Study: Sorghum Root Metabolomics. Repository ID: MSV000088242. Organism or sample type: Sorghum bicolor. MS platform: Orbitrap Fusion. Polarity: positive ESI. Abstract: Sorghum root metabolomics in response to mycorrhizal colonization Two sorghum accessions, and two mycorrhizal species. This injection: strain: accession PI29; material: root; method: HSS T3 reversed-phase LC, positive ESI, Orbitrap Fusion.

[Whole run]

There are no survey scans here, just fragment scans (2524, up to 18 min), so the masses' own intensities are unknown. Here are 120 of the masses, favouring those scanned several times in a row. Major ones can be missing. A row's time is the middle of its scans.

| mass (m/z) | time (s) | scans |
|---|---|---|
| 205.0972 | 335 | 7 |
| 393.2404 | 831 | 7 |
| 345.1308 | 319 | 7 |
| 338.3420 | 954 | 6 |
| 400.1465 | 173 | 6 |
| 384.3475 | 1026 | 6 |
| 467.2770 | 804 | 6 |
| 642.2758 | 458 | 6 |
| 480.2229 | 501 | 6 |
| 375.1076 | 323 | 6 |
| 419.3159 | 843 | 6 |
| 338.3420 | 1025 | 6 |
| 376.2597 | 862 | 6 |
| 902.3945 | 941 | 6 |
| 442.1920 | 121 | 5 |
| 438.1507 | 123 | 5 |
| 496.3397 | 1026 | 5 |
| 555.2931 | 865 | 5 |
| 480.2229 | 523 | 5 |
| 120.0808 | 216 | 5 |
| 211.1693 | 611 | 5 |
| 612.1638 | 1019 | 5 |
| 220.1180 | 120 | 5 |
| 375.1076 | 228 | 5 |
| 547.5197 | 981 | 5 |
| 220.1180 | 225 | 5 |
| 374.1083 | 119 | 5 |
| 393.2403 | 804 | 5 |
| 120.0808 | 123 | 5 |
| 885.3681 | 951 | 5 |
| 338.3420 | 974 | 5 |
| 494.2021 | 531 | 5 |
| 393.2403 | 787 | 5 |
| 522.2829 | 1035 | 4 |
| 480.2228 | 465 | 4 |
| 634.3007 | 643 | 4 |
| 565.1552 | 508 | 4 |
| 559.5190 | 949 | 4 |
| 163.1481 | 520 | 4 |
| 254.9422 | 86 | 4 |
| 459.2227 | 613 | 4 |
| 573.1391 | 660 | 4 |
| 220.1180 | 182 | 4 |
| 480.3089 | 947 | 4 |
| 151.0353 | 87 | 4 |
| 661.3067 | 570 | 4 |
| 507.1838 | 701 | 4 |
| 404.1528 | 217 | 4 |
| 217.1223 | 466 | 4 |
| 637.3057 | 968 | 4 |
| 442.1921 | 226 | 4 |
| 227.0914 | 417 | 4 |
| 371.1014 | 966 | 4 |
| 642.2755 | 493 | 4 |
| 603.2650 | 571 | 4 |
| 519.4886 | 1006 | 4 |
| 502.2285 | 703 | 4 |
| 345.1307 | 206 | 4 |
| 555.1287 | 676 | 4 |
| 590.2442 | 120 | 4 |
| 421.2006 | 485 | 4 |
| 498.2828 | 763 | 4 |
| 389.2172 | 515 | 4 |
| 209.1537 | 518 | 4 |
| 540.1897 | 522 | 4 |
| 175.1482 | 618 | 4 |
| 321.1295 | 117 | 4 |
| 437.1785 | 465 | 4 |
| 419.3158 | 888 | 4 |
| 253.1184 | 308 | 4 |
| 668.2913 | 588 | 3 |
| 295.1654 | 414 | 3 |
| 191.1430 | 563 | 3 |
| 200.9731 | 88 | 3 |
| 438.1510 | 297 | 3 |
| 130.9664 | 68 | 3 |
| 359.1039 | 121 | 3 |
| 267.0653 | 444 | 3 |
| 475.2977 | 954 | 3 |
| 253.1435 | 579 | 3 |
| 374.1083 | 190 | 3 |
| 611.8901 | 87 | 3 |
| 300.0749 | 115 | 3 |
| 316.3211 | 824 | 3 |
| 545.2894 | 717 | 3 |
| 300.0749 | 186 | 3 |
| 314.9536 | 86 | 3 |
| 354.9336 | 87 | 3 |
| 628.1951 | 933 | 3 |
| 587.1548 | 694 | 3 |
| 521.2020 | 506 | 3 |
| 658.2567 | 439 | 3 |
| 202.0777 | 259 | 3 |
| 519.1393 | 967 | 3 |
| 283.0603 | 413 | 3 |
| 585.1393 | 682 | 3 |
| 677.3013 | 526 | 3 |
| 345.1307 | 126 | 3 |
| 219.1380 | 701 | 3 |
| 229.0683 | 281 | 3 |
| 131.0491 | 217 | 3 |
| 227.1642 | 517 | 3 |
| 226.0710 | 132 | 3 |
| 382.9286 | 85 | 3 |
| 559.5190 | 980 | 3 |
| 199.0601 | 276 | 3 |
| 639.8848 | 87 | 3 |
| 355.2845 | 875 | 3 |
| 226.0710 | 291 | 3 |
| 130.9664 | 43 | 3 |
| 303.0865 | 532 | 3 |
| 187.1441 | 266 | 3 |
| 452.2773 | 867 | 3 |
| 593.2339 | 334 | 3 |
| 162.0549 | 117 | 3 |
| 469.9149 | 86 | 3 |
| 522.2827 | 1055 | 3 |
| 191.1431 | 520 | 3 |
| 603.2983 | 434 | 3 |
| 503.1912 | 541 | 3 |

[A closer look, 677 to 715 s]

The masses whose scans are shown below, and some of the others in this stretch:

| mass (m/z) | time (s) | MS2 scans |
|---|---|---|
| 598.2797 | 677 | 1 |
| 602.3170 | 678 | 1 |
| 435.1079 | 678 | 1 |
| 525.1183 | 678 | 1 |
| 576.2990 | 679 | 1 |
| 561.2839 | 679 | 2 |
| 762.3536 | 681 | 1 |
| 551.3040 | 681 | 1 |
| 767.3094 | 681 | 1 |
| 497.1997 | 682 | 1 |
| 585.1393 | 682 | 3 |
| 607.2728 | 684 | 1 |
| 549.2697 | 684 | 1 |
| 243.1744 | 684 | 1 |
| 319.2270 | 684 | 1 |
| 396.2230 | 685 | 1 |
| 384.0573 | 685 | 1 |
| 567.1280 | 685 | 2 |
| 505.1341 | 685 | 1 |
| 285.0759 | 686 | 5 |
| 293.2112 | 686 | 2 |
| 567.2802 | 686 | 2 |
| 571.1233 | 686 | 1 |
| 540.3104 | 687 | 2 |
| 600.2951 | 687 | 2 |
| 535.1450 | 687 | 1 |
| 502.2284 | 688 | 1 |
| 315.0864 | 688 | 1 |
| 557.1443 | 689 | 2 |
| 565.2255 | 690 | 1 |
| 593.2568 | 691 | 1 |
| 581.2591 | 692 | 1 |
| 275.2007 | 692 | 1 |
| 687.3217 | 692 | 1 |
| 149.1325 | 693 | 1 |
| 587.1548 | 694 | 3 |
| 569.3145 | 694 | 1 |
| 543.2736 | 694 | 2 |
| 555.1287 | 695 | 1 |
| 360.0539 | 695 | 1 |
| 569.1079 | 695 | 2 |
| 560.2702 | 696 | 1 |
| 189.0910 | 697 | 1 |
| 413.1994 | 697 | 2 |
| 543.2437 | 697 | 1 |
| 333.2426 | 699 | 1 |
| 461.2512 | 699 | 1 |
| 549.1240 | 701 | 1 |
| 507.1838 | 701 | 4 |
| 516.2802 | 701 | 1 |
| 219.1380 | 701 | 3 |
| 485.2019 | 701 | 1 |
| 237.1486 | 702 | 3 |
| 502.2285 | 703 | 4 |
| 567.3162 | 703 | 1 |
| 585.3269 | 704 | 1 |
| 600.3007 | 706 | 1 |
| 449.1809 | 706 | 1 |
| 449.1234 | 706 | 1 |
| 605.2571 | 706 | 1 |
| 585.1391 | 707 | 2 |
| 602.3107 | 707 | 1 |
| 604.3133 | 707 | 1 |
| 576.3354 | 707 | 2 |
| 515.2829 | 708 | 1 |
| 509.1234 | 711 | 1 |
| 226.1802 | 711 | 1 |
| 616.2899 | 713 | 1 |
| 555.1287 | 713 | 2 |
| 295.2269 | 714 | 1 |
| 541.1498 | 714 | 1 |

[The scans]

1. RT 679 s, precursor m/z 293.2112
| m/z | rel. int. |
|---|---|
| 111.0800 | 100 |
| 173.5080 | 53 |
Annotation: Best ion formula, uncertain: C18H29O3+. A better scan would help confirm this. (p = 0.90).
Peak assignments: 111.0800 C7H11O+ (C11H18O2 lost)

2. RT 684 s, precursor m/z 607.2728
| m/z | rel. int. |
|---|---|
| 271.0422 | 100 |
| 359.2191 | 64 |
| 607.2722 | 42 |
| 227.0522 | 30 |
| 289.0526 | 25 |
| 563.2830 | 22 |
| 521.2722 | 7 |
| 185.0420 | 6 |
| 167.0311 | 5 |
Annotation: C29H44NaO12+; most likely C29H44O12 as [M+Na]+. No structure assigned. (p = 0.99). Class: Prenol lipids.
Peak assignments: 167.0311 C6H8NaO4+ | 185.0420 C6H10NaO5+ | 227.0522 C8H12NaO6+ | 271.0422 C9H12NaO8+ | 289.0526 C9H14NaO9+ | 521.2722 C28H41O9+ (CH3NaO3 lost) | 607.2722 C29H44NaO12+ precursor

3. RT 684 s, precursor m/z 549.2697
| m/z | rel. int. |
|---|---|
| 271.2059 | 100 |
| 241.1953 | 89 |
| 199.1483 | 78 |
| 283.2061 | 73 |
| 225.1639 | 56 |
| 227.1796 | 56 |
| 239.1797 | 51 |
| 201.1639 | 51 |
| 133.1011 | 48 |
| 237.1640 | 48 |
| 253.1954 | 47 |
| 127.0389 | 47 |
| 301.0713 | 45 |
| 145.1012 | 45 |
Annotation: Composition C29H41O10+; not identified further. (p = 0.97).
Peak assignments: 127.0389 C6H7O3+ | 133.1011 C10H13+ | 145.1012 C11H13+ | 199.1483 C15H19+ | 201.1639 C15H21+ | 225.1639 C17H21+ | 227.1796 C17H23+

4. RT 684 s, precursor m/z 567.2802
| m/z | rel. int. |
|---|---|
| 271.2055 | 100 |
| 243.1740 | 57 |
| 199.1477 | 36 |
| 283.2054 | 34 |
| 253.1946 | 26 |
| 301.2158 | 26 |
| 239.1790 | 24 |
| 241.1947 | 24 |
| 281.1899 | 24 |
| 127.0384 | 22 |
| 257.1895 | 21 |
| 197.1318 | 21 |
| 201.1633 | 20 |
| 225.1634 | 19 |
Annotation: Composition C29H43O11+; not identified further. (p = 0.96).
Peak assignments: 127.0384 C6H7O3+ | 197.1318 C15H17+ | 199.1477 C15H19+ | 201.1633 C15H21+ | 225.1634 C17H21+ | 239.1790 C18H23+ | 241.1947 C18H25+ | 243.1740 C17H23O+ | 253.1946 C19H25+ | 257.1895 C18H25O+ | 271.2055 C19H27O+ | 281.1899 C20H25O+ | 283.2054 C20H27O+ | 301.2158 C20H29O2+

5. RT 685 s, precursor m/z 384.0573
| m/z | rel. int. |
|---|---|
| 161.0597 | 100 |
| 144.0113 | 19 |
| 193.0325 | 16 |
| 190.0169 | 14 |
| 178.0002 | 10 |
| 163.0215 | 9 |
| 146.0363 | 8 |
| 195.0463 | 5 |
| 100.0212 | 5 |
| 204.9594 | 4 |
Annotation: Best ion formula, uncertain: C16H18NO6S2+. (p = 0.66).
Peak assignments: 100.0212 C4H6NS+ | 144.0113 C5H6NO2S+ | 161.0597 C10H9O2+ | 163.0215 C9H7OS+ | 190.0169 C6H8NO4S+ (C10H10O2S lost) | 195.0463 C10H11O2S+ (C6H7NO4S lost)

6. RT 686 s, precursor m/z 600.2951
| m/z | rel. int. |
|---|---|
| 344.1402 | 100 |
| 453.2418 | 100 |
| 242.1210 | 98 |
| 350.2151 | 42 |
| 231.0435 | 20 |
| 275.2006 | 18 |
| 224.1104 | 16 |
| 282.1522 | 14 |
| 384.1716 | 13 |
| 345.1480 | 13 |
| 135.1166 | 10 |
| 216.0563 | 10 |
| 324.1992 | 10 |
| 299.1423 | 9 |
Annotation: By mass alone: 135.1166 C10H15+.

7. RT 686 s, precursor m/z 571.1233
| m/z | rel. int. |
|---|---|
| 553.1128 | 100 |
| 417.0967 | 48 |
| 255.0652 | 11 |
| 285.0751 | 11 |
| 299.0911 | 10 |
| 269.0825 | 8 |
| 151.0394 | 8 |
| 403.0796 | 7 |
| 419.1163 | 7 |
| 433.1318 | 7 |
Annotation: Best ion formula, uncertain: C31H23O11+. A better scan would help confirm this.

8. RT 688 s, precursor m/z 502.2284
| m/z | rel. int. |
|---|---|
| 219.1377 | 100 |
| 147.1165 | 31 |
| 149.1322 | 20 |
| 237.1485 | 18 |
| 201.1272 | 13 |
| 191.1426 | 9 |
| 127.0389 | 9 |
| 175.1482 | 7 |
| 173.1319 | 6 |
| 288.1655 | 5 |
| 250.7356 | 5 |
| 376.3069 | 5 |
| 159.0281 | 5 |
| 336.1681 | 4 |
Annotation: C23H36NO11+; most likely C23H32O11 as [M+NH4]+. No structure assigned. (p = 0.97).
Peak assignments: 127.0389 C6H7O3+ | 147.1165 C11H15+ | 149.1322 C11H17+ | 159.0281 C6H7O5+ | 173.1319 C13H17+ | 175.1482 C13H19+ | 191.1426 C13H19O+ | 201.1272 C14H17O+ | 219.1377 C14H19O2+ | 237.1485 C14H21O3+

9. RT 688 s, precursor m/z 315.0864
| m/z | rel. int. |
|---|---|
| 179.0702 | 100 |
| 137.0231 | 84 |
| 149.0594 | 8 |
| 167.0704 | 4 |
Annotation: C17H15O6+; most likely C17H14O6 as [M+H]+. No structure assigned. (p = 0.75).
Peak assignments: 137.0231 C7H5O3+ (C10H10O3 lost) | 149.0594 C9H9O2+ (C8H6O4 lost) | 167.0704 C9H11O3+ (C8H4O3 lost) | 179.0702 C10H11O3+ (C7H4O3 lost)

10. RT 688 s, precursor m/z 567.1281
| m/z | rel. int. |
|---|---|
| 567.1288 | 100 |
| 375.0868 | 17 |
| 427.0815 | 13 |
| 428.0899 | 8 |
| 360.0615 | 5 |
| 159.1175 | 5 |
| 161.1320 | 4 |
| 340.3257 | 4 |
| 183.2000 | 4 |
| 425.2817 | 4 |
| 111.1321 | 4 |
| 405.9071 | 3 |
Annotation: Best ion formula, uncertain: C32H23O10+. A better scan would help confirm this.

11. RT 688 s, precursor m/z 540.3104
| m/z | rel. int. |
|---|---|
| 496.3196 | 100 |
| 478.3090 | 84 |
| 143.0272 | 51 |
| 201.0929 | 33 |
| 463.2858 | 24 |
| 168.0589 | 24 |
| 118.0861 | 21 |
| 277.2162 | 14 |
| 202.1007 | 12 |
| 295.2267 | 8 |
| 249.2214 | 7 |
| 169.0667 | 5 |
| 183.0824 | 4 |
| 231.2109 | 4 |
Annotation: Precursor loses CO2 to 496.3196. By mass alone: 118.0861 C5H12NO2+.

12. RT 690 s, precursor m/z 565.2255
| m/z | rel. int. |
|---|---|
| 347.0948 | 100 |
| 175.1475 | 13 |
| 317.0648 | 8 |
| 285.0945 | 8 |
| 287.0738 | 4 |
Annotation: C26H38NaO12+; most likely C26H38O12 as [M+Na]+. No structure assigned.

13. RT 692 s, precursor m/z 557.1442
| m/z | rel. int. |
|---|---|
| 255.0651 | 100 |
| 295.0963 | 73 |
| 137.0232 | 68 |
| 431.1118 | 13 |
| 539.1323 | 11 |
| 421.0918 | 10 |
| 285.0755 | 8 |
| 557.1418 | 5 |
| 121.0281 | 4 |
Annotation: C31H25O10+; most likely C31H24O10 as [M+H]+. No structure assigned. (p = 0.76).
Peak assignments: 121.0281 C7H5O2+ | 137.0232 C7H5O3+ | 255.0651 C15H11O4+ | 285.0755 C16H13O5+ | 295.0963 C18H15O4+ | 431.1118 C25H19O7+ (C6H6O3 lost) | 539.1323 C31H23O9+ (H2O lost) | 557.1418 C31H25O10+ precursor

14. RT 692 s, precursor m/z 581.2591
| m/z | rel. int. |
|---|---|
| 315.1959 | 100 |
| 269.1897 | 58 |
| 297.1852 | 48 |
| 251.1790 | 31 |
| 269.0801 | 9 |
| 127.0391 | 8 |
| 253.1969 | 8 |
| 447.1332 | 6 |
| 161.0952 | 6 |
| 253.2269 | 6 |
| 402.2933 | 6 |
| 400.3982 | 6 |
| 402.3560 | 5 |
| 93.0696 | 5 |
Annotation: Composition C29H41O12+; not identified further.

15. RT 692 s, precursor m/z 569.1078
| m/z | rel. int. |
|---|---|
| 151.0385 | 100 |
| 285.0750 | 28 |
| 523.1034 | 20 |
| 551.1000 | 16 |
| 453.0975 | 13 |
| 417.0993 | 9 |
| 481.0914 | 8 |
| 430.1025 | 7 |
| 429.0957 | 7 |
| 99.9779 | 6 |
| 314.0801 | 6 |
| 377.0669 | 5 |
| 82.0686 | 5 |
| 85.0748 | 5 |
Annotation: Composition C31H21O11+; not identified further. (p = 0.91).
Peak assignments: 151.0385 C8H7O3+ | 285.0750 C16H13O5+ | 429.0957 C25H17O7+ (C6H4O4 lost) | 481.0914 C28H17O8+ (C3H4O3 lost)

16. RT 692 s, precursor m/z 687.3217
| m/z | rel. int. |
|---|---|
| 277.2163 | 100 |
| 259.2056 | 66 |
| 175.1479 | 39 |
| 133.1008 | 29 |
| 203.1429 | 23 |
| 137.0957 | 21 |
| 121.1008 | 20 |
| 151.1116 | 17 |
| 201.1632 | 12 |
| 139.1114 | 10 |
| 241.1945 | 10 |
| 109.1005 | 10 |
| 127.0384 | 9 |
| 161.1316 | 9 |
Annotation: By mass alone: 161.1316 C12H17+, 151.1116 C10H15O+, 139.1114 C9H15O+, 137.0957 C9H13O+, 133.1008 C10H13+, 127.0384 C6H7O3+, 121.1008 C9H13+, 109.1005 C8H13+.

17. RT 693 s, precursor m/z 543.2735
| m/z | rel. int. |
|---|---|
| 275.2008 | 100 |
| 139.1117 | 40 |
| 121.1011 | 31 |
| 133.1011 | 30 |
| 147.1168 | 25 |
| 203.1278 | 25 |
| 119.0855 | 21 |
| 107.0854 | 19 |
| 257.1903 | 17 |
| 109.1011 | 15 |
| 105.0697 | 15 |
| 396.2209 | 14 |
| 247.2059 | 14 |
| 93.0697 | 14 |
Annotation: By mass alone: 139.1117 C9H15O+, 133.1011 C10H13+, 121.1011 C9H13+, 119.0855 C9H11+, 109.1011 C8H13+, 107.0854 C8H11+, 105.0697 C8H9+, 93.0697 C7H9+.

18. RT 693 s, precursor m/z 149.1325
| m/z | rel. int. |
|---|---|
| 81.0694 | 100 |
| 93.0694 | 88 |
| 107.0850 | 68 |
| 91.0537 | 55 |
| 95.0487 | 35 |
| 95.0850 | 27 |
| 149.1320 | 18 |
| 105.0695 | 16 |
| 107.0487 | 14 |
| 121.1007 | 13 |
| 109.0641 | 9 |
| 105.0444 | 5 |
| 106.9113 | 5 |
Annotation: Composition C11H17+; not identified further. (p = 1.00).
Peak assignments: 81.0694 C6H9+ (C5H8 lost) | 91.0537 C7H7+ (C4H10 lost) | 93.0694 C7H9+ (C4H8 lost) | 95.0850 C7H11+ (C4H6 lost) | 105.0695 C8H9+ (C3H8 lost) | 107.0850 C8H11+ (C3H6 lost) | 121.1007 C9H13+ (C2H4 lost) | 149.1320 C11H17+ precursor

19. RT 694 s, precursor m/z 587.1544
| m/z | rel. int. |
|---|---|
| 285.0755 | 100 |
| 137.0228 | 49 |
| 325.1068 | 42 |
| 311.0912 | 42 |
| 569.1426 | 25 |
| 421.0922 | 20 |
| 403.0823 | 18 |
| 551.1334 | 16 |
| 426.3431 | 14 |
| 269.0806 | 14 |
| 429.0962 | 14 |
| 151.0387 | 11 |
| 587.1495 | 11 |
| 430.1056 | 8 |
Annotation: Best ion formula, uncertain: C32H27O11+. This ion alone may not settle the call. (p = 0.60).
Peak assignments: 137.0228 C7H5O3+ | 151.0387 C8H7O3+ | 269.0806 C16H13O4+ | 285.0755 C16H13O5+ | 311.0912 C18H15O5+ | 325.1068 C19H17O5+ | 429.0962 C25H17O7+ (C7H10O4 lost) | 551.1334 C32H23O9+ (2 H2O lost) | 569.1426 C32H25O10+ (H2O lost) | 587.1495 C32H27O11+ precursor

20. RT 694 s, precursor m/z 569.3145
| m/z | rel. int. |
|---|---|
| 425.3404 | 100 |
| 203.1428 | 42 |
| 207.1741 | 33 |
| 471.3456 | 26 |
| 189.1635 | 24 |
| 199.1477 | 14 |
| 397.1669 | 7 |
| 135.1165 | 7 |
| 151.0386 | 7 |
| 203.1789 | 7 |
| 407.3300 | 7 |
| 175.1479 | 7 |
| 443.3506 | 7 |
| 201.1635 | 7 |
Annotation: C30H49O8S+; most likely C30H48O8S as [M+H]+. No structure assigned. (p = 0.88).
Peak assignments: 135.1165 C10H15+ | 151.0386 C8H7O3+ | 175.1479 C13H19+ | 189.1635 C14H21+ | 199.1477 C15H19+ | 201.1635 C15H21+ | 203.1428 C14H19O+ | 203.1789 C15H23+ | 207.1741 C14H23O+ | 397.1669 C20H29O6S+ (C10H20O2 lost) | 407.3300 C29H43O+ | 425.3404 C29H45O2+ (CH4O6S lost) | 443.3506 C29H47O3+ (CH2O5S lost) | 471.3456 C30H47O4+ (H2O4S lost)

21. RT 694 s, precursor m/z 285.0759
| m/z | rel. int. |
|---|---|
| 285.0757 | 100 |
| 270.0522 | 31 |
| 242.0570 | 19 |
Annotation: [M+H]+ of C16H12O5; a weak lead is Acacetin, COc1ccc(-c2cc(=O)c3c(O)cc(O)cc3o2)cc1 or something close to it. (p = 0.52).
Possible structures for C16H12O5 [M+H]+ (probability): Acacetin, COc1ccc(-c2cc(=O)c3c(O)cc(O)cc3o2)cc1 (10%) | Genkwanin, COc1cc(O)c2c(=O)cc(-c3ccc(O)cc3)oc2c1 (8%) | not listed (82%)
Peak assignments: 242.0570 C14H10O4+• | 270.0522 C15H10O5+• | 285.0757 C16H13O5+ precursor

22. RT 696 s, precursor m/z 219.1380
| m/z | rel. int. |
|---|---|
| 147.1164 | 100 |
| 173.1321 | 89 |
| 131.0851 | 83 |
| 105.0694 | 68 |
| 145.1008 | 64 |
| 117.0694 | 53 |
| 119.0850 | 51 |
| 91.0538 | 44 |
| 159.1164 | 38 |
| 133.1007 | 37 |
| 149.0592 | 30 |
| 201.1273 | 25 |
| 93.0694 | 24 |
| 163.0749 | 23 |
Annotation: Composition C14H19O2+; not identified further. (p = 1.00).
Peak assignments: 91.0538 C7H7+ (C7H12O2 lost) | 93.0694 C7H9+ (C7H10O2 lost) | 105.0694 C8H9+ (C6H10O2 lost) | 117.0694 C9H9+ (C5H10O2 lost) | 119.0850 C9H11+ (C5H8O2 lost) | 131.0851 C10H11+ (C4H8O2 lost) | 133.1007 C10H13+ (C4H6O2 lost) | 145.1008 C11H13+ (C3H6O2 lost) | 147.1164 C11H15+ (C3H4O2 lost) | 149.0592 C9H9O2+ (C5H10 lost) | 159.1164 C12H15+ (C2H4O2 lost) | 163.0749 C10H11O2+ (C4H8 lost) | 173.1321 C13H17+ (CH2O2 lost) | 201.1273 C14H17O+ (H2O lost)

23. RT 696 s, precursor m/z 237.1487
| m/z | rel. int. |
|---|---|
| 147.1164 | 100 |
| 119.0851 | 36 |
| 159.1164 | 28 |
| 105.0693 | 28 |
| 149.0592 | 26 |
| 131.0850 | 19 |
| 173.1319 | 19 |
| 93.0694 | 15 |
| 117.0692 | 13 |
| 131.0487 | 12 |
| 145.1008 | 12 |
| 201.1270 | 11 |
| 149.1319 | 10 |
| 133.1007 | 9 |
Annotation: Composition C14H21O3+; not identified further. (p = 1.00).
Peak assignments: 93.0694 C7H9+ (C7H12O3 lost) | 105.0693 C8H9+ (C6H12O3 lost) | 117.0692 C9H9+ (C5H12O3 lost) | 119.0851 C9H11+ (C5H10O3 lost) | 131.0850 C10H11+ (C4H10O3 lost) | 133.1007 C10H13+ (C4H8O3 lost) | 145.1008 C11H13+ (C3H8O3 lost) | 147.1164 C11H15+ (C3H6O3 lost) | 149.0592 C9H9O2+ (C5H12O lost) | 149.1319 C11H17+ (C3H4O3 lost) | 159.1164 C12H15+ (C2H6O3 lost) | 173.1319 C13H17+ (CH2O2 + H2O lost) | 201.1270 C14H17O+ (2 H2O lost)

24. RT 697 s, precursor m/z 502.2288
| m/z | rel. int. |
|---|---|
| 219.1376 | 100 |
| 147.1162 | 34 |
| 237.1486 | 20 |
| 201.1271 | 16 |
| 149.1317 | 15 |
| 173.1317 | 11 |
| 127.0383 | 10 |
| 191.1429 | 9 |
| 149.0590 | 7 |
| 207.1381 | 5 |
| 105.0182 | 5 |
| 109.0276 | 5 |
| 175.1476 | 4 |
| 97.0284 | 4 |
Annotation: C23H36NO11+; most likely C23H32O11 as [M+NH4]+. No structure assigned. (p = 0.97).
Peak assignments: 97.0284 C5H5O2+ | 105.0182 C3H5O4+ | 109.0276 C6H5O2+ | 127.0383 C6H7O3+ | 147.1162 C11H15+ | 149.0590 C9H9O2+ | 149.1317 C11H17+ | 173.1317 C13H17+ | 175.1476 C13H19+ | 191.1429 C13H19O+ | 201.1271 C14H17O+ | 207.1381 C13H19O2+ | 219.1376 C14H19O2+ | 237.1486 C14H21O3+

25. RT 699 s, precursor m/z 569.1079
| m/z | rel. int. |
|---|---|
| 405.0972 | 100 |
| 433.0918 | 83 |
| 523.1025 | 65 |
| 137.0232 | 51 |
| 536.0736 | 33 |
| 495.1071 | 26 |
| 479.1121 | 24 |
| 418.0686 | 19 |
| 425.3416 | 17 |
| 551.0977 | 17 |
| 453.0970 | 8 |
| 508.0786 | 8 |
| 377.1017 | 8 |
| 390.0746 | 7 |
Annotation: C31H21O11+; most likely C31H20O11 as [M+H]+. No structure assigned.

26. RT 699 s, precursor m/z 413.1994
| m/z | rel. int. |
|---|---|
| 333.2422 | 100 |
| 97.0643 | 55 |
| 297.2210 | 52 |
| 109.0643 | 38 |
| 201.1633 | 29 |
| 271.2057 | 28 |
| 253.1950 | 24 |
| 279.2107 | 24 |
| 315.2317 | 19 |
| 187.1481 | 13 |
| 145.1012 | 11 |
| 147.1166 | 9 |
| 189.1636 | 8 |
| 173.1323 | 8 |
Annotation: C21H33O6S+; most likely C21H32O6S as [M+H]+. No structure assigned. (p = 0.98). Class: Steroids and steroid derivatives.
Peak assignments: 97.0643 C6H9O+ | 109.0643 C7H9O+ | 145.1012 C11H13+ | 147.1166 C11H15+ | 173.1323 C13H17+ | 187.1481 C14H19+ | 189.1636 C14H21+ | 201.1633 C15H21+ | 253.1950 C19H25+ | 271.2057 C19H27O+ (C2H6O5S lost) | 315.2317 C21H31O2+ (H2O4S lost) | 333.2422 C21H33O3+ (SO3 lost)

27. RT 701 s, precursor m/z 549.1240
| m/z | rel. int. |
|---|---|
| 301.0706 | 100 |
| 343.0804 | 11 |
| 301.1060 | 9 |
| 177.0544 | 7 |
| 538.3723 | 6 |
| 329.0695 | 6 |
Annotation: C25H25O14+; most likely C25H24O14 as [M+H]+. No structure assigned. (p = 0.72). Class: Flavonoids.
Possible structures (probability): Chrysoeriol 7-O-(6''-malonyl-glucoside), COc1cc(-c2cc(=O)c3c(O)cc(OC4OC(COC(=O)CC(=O)O)C(O)C(O)C4O)cc3o2)ccc1O as [M+H]+ (23%) | Luteolin 4'-methyl ether 7-(6''-malonylglucoside), COc1ccc(-c2cc(=O)c3c(O)cc(OC4OC(COC(=O)CC(=O)O)C(O)C(O)C4O)cc3o2)cc1O as [M+H]+ (5%) | Peonidin 3-(6''-malonyl-glucoside), COc1cc(-c2[o+]c3cc(O)cc(O)c3cc2OC2OC(COC(=O)CC(=O)O)C(O)C(O)C2O)ccc1O as [M]+ (5%) | not listed (67%)
Peak assignments: 177.0544 C10H9O3+ | 301.0706 C16H13O6+ | 301.1060 C17H17O5+ | 329.0695 C10H17O12+ | 343.0804 C18H15O7+

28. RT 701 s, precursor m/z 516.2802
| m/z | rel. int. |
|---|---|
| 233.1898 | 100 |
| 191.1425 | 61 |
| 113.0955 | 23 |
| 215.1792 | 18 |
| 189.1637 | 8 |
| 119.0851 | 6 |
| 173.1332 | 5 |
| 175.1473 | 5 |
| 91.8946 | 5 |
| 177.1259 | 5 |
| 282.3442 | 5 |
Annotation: Best ion formula, uncertain: C25H42NO10+. (p = 0.57).
Peak assignments: 113.0955 C7H13O+ | 119.0851 C9H11+ | 175.1473 C13H19+ | 177.1259 C12H17O+ | 189.1637 C14H21+ | 191.1425 C13H19O+ | 215.1792 C16H23+ | 233.1898 C16H25O+

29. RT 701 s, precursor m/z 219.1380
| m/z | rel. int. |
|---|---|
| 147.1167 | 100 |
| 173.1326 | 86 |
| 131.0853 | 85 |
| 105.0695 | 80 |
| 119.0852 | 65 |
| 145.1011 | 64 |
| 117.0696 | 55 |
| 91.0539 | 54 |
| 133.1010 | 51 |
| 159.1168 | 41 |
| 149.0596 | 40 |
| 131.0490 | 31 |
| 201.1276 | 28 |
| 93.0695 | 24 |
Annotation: Composition C14H19O2+; not identified further. (p = 1.00).
Peak assignments: 91.0539 C7H7+ (C7H12O2 lost) | 93.0695 C7H9+ (C7H10O2 lost) | 105.0695 C8H9+ (C6H10O2 lost) | 117.0696 C9H9+ (C5H10O2 lost) | 119.0852 C9H11+ (C5H8O2 lost) | 131.0490 C9H7O+ (C5H12O lost) | 131.0853 C10H11+ (C4H8O2 lost) | 133.1010 C10H13+ (C4H6O2 lost) | 145.1011 C11H13+ (C3H6O2 lost) | 147.1167 C11H15+ (C3H4O2 lost) | 149.0596 C9H9O2+ (C5H10 lost) | 159.1168 C12H15+ (C2H4O2 lost) | 173.1326 C13H17+ (CH2O2 lost) | 201.1276 C14H17O+ (H2O lost)

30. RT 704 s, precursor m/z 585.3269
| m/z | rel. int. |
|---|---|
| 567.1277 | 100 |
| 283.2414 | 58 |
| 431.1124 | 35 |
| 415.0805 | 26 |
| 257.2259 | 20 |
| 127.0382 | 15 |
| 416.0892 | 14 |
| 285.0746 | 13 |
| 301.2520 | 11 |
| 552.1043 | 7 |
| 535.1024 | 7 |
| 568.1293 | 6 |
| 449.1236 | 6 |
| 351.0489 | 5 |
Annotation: Composition C30H49O11+; not identified further. A better scan would help confirm this. Much of the strong signal is not assigned to this ion.

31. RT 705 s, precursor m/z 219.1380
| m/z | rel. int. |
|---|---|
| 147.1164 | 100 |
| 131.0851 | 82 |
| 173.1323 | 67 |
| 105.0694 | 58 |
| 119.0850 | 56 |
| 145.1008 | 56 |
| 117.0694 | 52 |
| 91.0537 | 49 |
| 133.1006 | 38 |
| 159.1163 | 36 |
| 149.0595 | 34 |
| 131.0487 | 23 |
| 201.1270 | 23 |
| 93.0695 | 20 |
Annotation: Composition C14H19O2+; not identified further. (p = 1.00).
Peak assignments: 91.0537 C7H7+ (C7H12O2 lost) | 93.0695 C7H9+ (C7H10O2 lost) | 105.0694 C8H9+ (C6H10O2 lost) | 117.0694 C9H9+ (C5H10O2 lost) | 119.0850 C9H11+ (C5H8O2 lost) | 131.0487 C9H7O+ (C5H12O lost) | 131.0851 C10H11+ (C4H8O2 lost) | 133.1006 C10H13+ (C4H6O2 lost) | 145.1008 C11H13+ (C3H6O2 lost) | 147.1164 C11H15+ (C3H4O2 lost) | 149.0595 C9H9O2+ (C5H10 lost) | 159.1163 C12H15+ (C2H4O2 lost) | 173.1323 C13H17+ (CH2O2 lost) | 201.1270 C14H17O+ (H2O lost)

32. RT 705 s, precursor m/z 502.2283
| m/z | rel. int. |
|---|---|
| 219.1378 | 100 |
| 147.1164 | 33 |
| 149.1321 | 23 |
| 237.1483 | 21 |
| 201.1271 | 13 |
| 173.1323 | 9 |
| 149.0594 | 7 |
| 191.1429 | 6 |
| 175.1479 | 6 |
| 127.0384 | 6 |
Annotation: C23H36NO11+; most likely C23H32O11 as [M+NH4]+. No structure assigned. (p = 0.98).
Peak assignments: 127.0384 C6H7O3+ | 147.1164 C11H15+ | 149.0594 C9H9O2+ | 149.1321 C11H17+ | 173.1323 C13H17+ | 175.1479 C13H19+ | 191.1429 C13H19O+ | 201.1271 C14H17O+ | 219.1378 C14H19O2+ | 237.1483 C14H21O3+

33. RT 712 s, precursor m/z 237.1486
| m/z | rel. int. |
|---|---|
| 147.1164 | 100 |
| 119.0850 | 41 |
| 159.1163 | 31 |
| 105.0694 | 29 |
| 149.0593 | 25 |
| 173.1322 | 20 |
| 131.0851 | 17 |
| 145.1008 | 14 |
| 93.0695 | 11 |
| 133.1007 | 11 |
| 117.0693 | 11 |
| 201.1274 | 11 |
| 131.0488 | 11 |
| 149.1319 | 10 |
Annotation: C14H21O3+; most likely C14H20O3 as [M+H]+. No structure assigned. (p = 0.91).
Peak assignments: 93.0695 C7H9+ (C7H12O3 lost) | 105.0694 C8H9+ (C6H12O3 lost) | 117.0693 C9H9+ (C5H12O3 lost) | 119.0850 C9H11+ (C5H10O3 lost) | 131.0851 C10H11+ (C4H10O3 lost) | 133.1007 C10H13+ (C4H8O3 lost) | 145.1008 C11H13+ (C3H8O3 lost) | 147.1164 C11H15+ (C3H6O3 lost) | 149.0593 C9H9O2+ (C5H12O lost) | 149.1319 C11H17+ (C3H4O3 lost) | 159.1163 C12H15+ (C2H6O3 lost) | 173.1322 C13H17+ (CH2O2 + H2O lost) | 201.1274 C14H17O+ (2 H2O lost)

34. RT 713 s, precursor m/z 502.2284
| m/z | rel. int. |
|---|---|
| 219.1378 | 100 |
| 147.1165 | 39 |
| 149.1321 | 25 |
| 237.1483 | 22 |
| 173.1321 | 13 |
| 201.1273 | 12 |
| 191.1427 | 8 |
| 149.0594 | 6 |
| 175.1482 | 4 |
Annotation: C23H36NO11+; most likely C23H32O11 as [M+NH4]+. No structure assigned. (p = 0.98).
Peak assignments: 147.1165 C11H15+ | 149.0594 C9H9O2+ | 149.1321 C11H17+ | 173.1321 C13H17+ | 175.1482 C13H19+ | 191.1427 C13H19O+ | 201.1273 C14H17O+ | 219.1378 C14H19O2+ | 237.1483 C14H21O3+

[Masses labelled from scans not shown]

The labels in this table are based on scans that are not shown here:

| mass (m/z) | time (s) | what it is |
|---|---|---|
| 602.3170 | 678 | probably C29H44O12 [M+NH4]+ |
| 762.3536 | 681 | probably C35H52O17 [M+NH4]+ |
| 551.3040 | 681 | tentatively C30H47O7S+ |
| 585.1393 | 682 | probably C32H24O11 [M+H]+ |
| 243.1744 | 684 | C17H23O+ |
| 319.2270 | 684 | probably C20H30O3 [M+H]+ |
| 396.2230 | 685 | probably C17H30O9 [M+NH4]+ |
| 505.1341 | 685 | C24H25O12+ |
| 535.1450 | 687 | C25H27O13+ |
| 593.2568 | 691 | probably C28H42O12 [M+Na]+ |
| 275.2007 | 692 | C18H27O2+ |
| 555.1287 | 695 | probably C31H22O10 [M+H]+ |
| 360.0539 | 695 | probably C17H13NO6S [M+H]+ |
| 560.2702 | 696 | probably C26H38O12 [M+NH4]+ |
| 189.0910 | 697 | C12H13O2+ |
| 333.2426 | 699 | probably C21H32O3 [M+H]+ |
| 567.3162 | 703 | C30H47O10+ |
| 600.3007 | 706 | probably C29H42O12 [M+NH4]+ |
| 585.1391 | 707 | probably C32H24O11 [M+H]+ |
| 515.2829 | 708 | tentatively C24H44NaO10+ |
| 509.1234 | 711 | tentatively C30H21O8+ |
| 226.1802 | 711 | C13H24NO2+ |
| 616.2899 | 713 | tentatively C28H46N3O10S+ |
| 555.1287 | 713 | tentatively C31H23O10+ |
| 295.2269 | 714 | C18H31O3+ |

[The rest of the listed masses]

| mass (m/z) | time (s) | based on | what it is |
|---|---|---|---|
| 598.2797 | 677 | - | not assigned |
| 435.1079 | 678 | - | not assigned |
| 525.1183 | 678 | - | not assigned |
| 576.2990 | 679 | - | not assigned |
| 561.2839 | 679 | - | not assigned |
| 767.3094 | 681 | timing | probably [M+Na]+ of the molecule that gives 762.3536 (C35H52O17) |
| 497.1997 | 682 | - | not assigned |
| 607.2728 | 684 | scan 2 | probably C29H44O12 [M+Na]+ |
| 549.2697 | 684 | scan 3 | C29H41O10+ |
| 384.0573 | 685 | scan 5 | tentatively C16H18NO6S2+ |
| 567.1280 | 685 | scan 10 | tentatively C32H23O10+ |
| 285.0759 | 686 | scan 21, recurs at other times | tentatively Acacetin or an isomer, C16H12O5 [M+H]+ (perhaps background, or a peak's tail) |
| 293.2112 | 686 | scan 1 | tentatively C18H29O3+ |
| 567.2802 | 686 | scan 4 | C29H43O11+ |
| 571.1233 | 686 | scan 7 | tentatively C31H23O11+ |
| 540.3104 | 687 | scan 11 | not assigned |
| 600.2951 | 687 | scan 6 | not assigned |
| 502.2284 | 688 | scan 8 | probably C23H32O11 [M+NH4]+ |
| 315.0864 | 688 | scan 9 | probably C17H14O6 [M+H]+ |
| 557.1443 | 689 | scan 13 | probably C31H24O10 [M+H]+ |
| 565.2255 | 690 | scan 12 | probably C26H38O12 [M+Na]+ |
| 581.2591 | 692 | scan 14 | probably C29H41O12+ |
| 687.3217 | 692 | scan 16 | not assigned |
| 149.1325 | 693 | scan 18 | C11H17+ |
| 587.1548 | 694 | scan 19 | tentatively C32H27O11+ |
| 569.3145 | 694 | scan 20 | probably C30H48O8S [M+H]+ |
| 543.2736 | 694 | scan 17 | not assigned |
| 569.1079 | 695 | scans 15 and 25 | probably C31H20O11 [M+H]+ |
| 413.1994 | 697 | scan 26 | probably C21H32O6S [M+H]+ |
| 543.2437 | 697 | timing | probably [M+H]+ of the molecule that gives 560.2702 (C26H38O12) |
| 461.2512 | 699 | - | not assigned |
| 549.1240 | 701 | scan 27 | probably C25H24O14 [M+H]+ |
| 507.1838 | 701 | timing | probably [M+Na]+ of the molecule that gives 502.2285 (C23H32O11) |
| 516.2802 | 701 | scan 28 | tentatively C25H42NO10+ |
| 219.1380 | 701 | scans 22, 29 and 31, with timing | probably [M+H-H2O]+ of the molecule that gives 237.1486 (C14H20O3) |
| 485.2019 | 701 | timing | probably [M+H]+ of the molecule that gives 502.2285 (C23H32O11) |
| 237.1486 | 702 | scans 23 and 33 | probably C14H20O3 [M+H]+ |
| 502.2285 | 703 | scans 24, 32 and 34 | probably C23H32O11 [M+NH4]+ |
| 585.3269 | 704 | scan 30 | probably C30H49O11+ (the spectrum may be mixed) |
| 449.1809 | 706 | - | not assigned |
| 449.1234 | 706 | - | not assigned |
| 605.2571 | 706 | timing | probably [M+Na]+ of the molecule that gives 600.3007 (C29H42O12) |
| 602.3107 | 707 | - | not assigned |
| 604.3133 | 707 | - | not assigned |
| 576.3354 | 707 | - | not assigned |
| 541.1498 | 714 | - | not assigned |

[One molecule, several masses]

- At 681 s, 2 masses probably come from one molecule, C35H52O17: 762.3536 [M+NH4]+ and 767.3094 [M+Na]+.
- At 696 s, 2 masses probably come from one molecule, C26H38O12: 560.2702 [M+NH4]+ and 543.2437 [M+H]+.
- At 702 s, 2 masses probably come from one molecule, C14H20O3: 237.1486 [M+H]+ and 219.1380 [M+H-H2O]+.
- At 703 s, 3 masses probably come from one molecule, C23H32O11: 502.2285 [M+NH4]+, 485.2019 [M+H]+ and 507.1838 [M+Na]+.
- At 706 s, 2 masses probably come from one molecule, C29H42O12: 600.3007 [M+NH4]+ and 605.2571 [M+Na]+.